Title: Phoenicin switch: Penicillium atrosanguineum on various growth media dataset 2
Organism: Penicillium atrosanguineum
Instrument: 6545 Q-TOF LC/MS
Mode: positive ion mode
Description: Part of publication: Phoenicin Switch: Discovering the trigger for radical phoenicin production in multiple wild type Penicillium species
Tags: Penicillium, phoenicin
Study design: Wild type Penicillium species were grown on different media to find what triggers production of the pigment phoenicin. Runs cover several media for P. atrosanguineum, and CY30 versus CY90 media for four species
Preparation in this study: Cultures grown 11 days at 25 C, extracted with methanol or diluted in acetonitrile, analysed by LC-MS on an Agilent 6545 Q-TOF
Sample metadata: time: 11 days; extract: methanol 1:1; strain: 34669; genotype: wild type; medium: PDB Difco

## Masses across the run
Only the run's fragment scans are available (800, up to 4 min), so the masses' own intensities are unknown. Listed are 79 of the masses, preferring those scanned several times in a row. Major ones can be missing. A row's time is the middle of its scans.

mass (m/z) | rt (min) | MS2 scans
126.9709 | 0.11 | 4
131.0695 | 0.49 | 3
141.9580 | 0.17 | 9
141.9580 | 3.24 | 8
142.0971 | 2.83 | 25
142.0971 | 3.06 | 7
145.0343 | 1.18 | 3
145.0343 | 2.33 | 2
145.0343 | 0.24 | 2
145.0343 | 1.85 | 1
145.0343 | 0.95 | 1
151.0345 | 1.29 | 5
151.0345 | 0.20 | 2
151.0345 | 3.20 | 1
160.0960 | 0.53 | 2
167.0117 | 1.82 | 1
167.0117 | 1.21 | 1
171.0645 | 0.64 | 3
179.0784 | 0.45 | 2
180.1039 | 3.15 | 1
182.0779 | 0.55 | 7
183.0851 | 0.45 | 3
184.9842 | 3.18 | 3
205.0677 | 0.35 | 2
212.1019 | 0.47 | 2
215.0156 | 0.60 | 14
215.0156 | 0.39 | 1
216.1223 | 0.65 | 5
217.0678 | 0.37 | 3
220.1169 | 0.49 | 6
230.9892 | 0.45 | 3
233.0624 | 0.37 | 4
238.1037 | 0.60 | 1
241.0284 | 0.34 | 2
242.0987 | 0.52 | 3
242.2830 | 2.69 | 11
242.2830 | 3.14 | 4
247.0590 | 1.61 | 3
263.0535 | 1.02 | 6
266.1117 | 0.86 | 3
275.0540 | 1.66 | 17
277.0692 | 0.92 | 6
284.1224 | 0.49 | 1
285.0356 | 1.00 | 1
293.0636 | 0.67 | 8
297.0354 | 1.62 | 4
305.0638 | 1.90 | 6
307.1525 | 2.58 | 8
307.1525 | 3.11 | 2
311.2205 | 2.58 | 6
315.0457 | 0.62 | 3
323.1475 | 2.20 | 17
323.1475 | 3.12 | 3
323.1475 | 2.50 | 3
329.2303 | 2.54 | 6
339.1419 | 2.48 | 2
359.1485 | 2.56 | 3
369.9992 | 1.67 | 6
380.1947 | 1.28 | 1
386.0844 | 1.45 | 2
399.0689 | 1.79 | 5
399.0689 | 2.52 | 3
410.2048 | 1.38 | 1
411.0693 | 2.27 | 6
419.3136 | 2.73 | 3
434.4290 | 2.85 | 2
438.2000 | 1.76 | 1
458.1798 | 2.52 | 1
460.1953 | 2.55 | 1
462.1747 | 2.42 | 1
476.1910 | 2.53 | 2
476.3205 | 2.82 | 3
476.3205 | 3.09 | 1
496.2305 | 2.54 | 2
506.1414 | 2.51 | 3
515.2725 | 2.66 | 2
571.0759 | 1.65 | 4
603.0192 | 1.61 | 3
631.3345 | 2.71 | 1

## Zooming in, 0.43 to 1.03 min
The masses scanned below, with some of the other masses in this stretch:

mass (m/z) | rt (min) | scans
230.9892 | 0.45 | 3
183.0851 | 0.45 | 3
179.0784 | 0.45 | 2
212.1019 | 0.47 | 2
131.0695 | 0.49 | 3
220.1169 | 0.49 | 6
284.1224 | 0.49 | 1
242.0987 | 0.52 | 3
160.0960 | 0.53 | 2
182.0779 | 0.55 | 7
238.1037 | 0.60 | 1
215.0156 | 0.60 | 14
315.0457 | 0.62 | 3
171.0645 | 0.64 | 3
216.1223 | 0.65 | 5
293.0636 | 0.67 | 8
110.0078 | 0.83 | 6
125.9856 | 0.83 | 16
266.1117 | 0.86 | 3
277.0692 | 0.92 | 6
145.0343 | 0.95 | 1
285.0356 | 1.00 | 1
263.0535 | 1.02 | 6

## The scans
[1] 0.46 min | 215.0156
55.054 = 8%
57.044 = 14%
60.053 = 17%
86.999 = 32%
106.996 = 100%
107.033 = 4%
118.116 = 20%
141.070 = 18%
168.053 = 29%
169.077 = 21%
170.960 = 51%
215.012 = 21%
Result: Composition C6H8NaO7+; not identified further. This scan alone may not settle the call. Much of the strong signal is not assigned to this ion.

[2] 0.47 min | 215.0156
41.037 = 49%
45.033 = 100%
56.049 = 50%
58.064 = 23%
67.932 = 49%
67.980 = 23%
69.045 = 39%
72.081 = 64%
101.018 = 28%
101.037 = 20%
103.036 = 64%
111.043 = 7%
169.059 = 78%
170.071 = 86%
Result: Composition C6H8NaO7+; not identified further. This scan alone may not settle the call. Much of the strong signal is not assigned to this ion.

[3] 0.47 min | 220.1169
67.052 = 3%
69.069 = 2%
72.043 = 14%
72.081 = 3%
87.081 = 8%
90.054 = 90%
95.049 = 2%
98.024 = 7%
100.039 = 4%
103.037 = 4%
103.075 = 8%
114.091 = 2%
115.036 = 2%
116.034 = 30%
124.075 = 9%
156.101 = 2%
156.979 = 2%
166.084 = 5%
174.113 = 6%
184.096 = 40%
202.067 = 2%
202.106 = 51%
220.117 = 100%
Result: Putatively pantothenic acid (C9H17NO5, [M+H]+): CC(C)(CO)C(O)C(=O)NCCC(=O)O Regioisomers cannot be ruled out by MS2. Belongs to Organic oxygen compounds > Organooxygen compounds.
Peaks:
- m/z 69.069 C5H9+
- m/z 72.043 C3H6NO+
- m/z 87.081 C5H11O+
- m/z 90.054 C3H8NO2+
- m/z 95.049 C6H7O+
- m/z 98.024 C4H4NO2+
- m/z 100.039 C4H6NO2+
- m/z 103.075 C5H11O2+
- m/z 116.034 C4H6NO3+
- m/z 124.075 C7H10NO+
- m/z 156.101 C8H14NO2+ loss of CH2O2 + H2O
- m/z 174.113 C8H16NO3+ loss of CH2O2
- m/z 184.096 C9H14NO3+ loss of 2 H2O
- m/z 202.106 C9H16NO4+ loss of H2O
- m/z 220.117 precursor

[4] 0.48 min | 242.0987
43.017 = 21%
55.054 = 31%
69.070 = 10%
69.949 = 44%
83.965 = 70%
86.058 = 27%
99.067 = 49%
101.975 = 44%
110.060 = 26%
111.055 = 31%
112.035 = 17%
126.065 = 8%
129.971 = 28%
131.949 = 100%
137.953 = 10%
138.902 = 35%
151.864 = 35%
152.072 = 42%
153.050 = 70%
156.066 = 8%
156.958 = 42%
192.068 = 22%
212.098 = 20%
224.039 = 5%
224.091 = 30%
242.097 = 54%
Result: Comes out with scan 3, and the two masses fit one molecule, C9H17NO5, as [M+H]+ there and [M+Na]+ here. The ion is then C9H17NNaO5+.

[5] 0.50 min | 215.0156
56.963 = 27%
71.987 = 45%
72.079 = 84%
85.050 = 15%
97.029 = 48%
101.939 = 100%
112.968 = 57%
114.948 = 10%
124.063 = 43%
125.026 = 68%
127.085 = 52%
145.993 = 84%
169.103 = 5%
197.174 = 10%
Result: Ion formula probably C6H8NaO7+. This scan alone may not settle the call. Much of the strong signal is not assigned to this ion.

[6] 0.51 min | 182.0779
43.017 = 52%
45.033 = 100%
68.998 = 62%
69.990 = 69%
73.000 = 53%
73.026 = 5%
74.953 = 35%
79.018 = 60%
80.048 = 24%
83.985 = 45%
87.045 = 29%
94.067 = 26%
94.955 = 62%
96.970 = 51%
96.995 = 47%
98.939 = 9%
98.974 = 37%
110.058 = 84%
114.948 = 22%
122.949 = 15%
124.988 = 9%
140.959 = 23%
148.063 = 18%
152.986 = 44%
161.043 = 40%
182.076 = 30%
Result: Composition C7H13NNaO3+; not identified further. Another ion of the same compound would help confirm this.

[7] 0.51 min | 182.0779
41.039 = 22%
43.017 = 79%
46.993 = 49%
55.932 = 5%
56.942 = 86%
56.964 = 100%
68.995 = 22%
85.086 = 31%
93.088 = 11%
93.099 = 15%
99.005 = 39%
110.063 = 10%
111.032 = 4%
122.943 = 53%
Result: Composition C7H13NNaO3+; not identified further. Another ion of the same compound would help confirm this. Much of the strong signal is not assigned to this ion.

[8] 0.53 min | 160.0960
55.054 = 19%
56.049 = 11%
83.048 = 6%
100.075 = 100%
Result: [M+H]+ of C7H13NO3; best candidate, uncertain: C2:0 N-Acyl 5-aminovaleric acid, CC(=O)NCCCCC(=O)O.
Peaks:
- m/z 55.054 C4H7+
- m/z 56.049 C3H6N+
- m/z 83.048 C5H7O+ loss of C2H7NO2
- m/z 100.075 C5H10NO+ loss of C2H4O2
Chance of each structure for C7H13NO3 [M+H]+:
- C2:0 N-Acyl 5-aminovaleric acid, CC(=O)NCCCCC(=O)O (0.63)
- methyl 5-(hydroxymethyl)pyrrolidine-2-carboxylate, COC(=O)C1CCC(CO)N1 (0.05)
- none of these (0.32)

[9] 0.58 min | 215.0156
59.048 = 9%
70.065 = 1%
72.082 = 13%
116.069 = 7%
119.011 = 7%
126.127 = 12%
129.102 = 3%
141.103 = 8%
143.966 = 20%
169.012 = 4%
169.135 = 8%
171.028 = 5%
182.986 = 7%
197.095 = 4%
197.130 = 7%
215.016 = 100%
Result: Low-mass fragments fit 59.048 C3H7O+.

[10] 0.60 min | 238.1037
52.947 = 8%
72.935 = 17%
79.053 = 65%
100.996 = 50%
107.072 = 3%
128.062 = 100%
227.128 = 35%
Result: Ion C10H17NNaO4+, likely [M+Na]+ of C10H17NO4; structure open. Another ion of the same compound would help confirm this.

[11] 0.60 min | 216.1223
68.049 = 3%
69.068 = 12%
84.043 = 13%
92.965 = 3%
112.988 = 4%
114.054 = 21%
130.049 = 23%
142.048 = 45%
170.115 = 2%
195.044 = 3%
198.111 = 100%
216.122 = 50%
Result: Comes out with scan 10, and the two masses fit one molecule, C10H17NO4, as [M+Na]+ there and [M+H]+ here. The ion is then C10H18NO4+.
Peaks:
- m/z 69.068 C5H9+
- m/z 84.043 C4H6NO+
- m/z 114.054 C5H8NO2+
- m/z 130.049 C5H8NO3+ loss of C5H10O
- m/z 142.048 C6H8NO3+ loss of C4H10O
- m/z 198.111 C10H16NO3+ loss of H2O
- m/z 216.122 precursor
Chance of each structure for C10H17NO4 [M+H]+:
- CC(C)(O)CCN1C(=O)CCC1C(=O)O (0.24)
- 1-(5-hydroxypentyl)-5-oxopyrrolidine-2-carboxylic acid, O=C(O)C1CCC(=O)N1CCCCCO (0.06)
- none of these (0.70)

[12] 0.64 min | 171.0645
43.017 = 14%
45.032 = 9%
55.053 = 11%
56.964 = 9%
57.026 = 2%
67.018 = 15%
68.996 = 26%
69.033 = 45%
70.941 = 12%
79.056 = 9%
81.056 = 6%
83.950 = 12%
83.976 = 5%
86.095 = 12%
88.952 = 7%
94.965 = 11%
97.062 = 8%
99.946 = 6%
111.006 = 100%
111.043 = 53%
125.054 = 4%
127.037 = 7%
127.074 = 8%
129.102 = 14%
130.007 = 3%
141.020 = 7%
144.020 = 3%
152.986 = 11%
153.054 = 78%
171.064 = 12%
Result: Ion C8H11O4+; neutral C8H10O4, RDBE 4; structure open.
Peaks:
- m/z 43.017 C2H3O+
- m/z 45.032 C2H5O+
- m/z 55.053 C4H7+
- m/z 67.018 C4H3O+
- m/z 68.996 C3HO2+
- m/z 69.033 C4H5O+
- m/z 79.056 C6H7+ loss of C2H4O4
- m/z 111.006 C5H3O3+ loss of C3H8O
- m/z 111.043 C6H7O2+ loss of C2H4O2
- m/z 127.037 C6H7O3+ loss of C2H4O
- m/z 127.074 C7H11O2+ loss of CO2
- m/z 153.054 C8H9O3+ loss of H2O
- m/z 171.064 precursor

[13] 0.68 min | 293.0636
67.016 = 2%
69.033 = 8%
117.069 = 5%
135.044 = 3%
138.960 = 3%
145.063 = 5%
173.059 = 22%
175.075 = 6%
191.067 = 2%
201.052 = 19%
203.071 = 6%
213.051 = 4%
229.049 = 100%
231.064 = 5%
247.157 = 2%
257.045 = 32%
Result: Ion C14H13O7+, likely [M+H]+ of C14H12O7; structure open.
Peaks:
- m/z 69.033 C4H5O+
- m/z 117.069 C9H9+
- m/z 145.063 C10H9O+
- m/z 173.059 C11H9O2+
- m/z 175.075 C11H11O2+
- m/z 201.052 C12H9O3+ loss of C2H4O4
- m/z 203.071 C12H11O3+ loss of C2H2O4
- m/z 229.049 C13H9O4+ loss of CH2O2 + H2O
- m/z 231.064 C13H11O4+ loss of CH2O3
- m/z 257.045 C14H9O5+ loss of 2 H2O

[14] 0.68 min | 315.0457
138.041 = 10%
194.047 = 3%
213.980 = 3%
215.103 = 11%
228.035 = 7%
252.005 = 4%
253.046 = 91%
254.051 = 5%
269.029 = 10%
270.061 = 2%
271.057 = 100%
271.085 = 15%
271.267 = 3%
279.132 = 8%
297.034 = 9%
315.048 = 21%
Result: Elutes with scan 13, and together they fit one molecule, C14H12O7, as [M+H]+ there and [M+Na]+ here. The ion is then C14H12NaO7+.
Peaks:
- m/z 253.046 C13H10NaO4+ loss of CH2O3
- m/z 271.057 C13H12NaO5+ loss of CO2
- m/z 297.034 C14H10NaO6+ loss of H2O
- m/z 315.048 precursor

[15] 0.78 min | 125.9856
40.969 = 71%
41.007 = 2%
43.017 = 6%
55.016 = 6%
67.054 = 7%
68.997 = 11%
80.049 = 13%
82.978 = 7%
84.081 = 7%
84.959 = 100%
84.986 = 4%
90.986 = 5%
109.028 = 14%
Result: Reads as inorganic or metal-containing ion. This scan alone may not settle the call.

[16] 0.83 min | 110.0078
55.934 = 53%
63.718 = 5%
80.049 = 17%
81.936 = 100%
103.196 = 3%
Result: Reads as inorganic or metal-containing ion.

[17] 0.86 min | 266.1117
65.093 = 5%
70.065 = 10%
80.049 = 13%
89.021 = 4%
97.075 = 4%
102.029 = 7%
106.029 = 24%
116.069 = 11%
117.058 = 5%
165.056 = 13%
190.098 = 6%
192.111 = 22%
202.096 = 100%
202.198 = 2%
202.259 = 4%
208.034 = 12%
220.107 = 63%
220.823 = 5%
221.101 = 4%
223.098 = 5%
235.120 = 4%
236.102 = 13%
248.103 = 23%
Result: Ion C12H16N3O4+, likely [M+H]+ of C12H15N3O4; structure open. Class: Carboxylic acids and derivatives.
Peaks:
- m/z 70.065 C4H8N+
- m/z 80.049 C5H6N+
- m/z 106.029 C6H4NO+
- m/z 116.069 C5H10NO2+
- m/z 165.056 C9H9O3+
- m/z 190.098 C10H12N3O+ loss of C2H4O3
- m/z 192.111 C10H14N3O+ loss of C2H2O3
- m/z 202.096 C11H12N3O+ loss of CH2O2 + H2O
- m/z 208.034 C8H6N3O4+ loss of C4H10
- m/z 220.107 C11H14N3O2+ loss of CH2O2
- m/z 236.102 C11H14N3O3+ loss of CH2O
- m/z 248.103 C12H14N3O3+ loss of H2O

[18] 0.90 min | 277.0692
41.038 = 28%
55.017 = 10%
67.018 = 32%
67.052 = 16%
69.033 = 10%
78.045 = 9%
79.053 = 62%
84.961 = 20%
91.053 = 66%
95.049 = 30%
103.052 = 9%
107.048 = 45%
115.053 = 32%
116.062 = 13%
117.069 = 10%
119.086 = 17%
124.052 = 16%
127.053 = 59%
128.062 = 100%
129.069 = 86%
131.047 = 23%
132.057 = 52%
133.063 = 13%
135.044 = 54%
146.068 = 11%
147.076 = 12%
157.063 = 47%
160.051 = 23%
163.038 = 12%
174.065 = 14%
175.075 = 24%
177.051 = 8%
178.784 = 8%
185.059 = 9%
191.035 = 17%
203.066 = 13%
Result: Ion C14H13O6+, likely [M+H]+ of C14H12O6; structure open.
Peaks:
- m/z 41.038 C3H5+
- m/z 55.017 C3H3O+
- m/z 67.018 C4H3O+
- m/z 69.033 C4H5O+
- m/z 79.053 C6H7+
- m/z 91.053 C7H7+
- m/z 95.049 C6H7O+
- m/z 107.048 C7H7O+
- m/z 115.053 C9H7+
- m/z 117.069 C9H9+
- m/z 127.053 C10H7+
- m/z 129.069 C10H9+
- m/z 131.047 C9H7O+
- m/z 135.044 C8H7O2+
- m/z 157.063 C11H9O+
- m/z 163.038 C9H7O3+
- m/z 175.075 C11H11O2+
- m/z 185.059 C12H9O2+ loss of C2H4O4
- m/z 191.035 C10H7O4+ loss of C4H6O2

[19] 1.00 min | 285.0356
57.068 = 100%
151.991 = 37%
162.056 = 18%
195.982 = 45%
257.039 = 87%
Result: Composition C13H10NaO6+; not identified further. Another ion of the same compound would help confirm this. Much of the strong signal is not assigned to this ion.

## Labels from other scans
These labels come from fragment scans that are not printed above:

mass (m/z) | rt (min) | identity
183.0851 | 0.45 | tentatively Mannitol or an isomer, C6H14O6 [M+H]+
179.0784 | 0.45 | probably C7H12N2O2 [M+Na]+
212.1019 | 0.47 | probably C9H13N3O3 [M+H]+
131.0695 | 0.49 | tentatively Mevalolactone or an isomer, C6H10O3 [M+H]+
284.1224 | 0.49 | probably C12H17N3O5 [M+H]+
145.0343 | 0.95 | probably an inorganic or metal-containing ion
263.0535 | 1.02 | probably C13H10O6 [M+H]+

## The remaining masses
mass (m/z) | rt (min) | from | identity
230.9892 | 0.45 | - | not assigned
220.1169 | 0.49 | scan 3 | putatively pantothenic acid, C9H17NO5 [M+H]+
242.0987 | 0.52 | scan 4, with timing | probably [M+Na]+ of the molecule that gives 220.1169 (putatively pantothenic acid)
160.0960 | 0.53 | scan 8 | tentatively C2:0 N-Acyl 5-aminovaleric acid, C7H13NO3 [M+H]+
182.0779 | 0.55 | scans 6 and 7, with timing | probably [M+Na]+ of the molecule that gives 160.0960 (tentatively C2:0 N-Acyl 5-aminovaleric acid)
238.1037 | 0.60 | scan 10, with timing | probably [M+Na]+ of the molecule that gives 216.1223 (C10H17NO4)
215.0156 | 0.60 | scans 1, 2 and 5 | probably C6H8NaO7+ (the spectrum may be mixed)
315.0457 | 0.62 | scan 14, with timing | probably [M+Na]+ of the molecule that gives 293.0636 (C14H12O7)
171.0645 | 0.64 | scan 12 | C8H11O4+
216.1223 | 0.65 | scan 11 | probably C10H17NO4 [M+H]+
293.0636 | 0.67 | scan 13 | probably C14H12O7 [M+H]+
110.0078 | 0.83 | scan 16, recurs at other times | probably an inorganic or metal-containing ion (perhaps background, or a peak's tail)
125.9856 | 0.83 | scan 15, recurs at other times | probably an inorganic or metal-containing ion (perhaps background, or a peak's tail)
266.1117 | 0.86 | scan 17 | probably C12H15N3O4 [M+H]+
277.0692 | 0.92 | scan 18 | probably C14H12O6 [M+H]+
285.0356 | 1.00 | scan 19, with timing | probably [M+Na]+ of the molecule that gives 263.0535 (C13H10O6)

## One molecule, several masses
- At 0.49 min, 2 masses probably come from one molecule, putatively pantothenic acid (C9H17NO5): 220.1169 [M+H]+ and 242.0987 [M+Na]+.
- At 0.53 min, 2 masses probably come from one molecule, tentatively C2:0 N-Acyl 5-aminovaleric acid (C7H13NO3): 160.0960 [M+H]+ and 182.0779 [M+Na]+.
- At 0.65 min, 2 masses probably come from one molecule, C10H17NO4: 216.1223 [M+H]+ and 238.1037 [M+Na]+.
- At 0.67 min, 2 masses probably come from one molecule, C14H12O7: 293.0636 [M+H]+ and 315.0457 [M+Na]+.
- At 1.02 min, 2 masses probably come from one molecule, C13H10O6: 263.0535 [M+H]+ and 285.0356 [M+Na]+.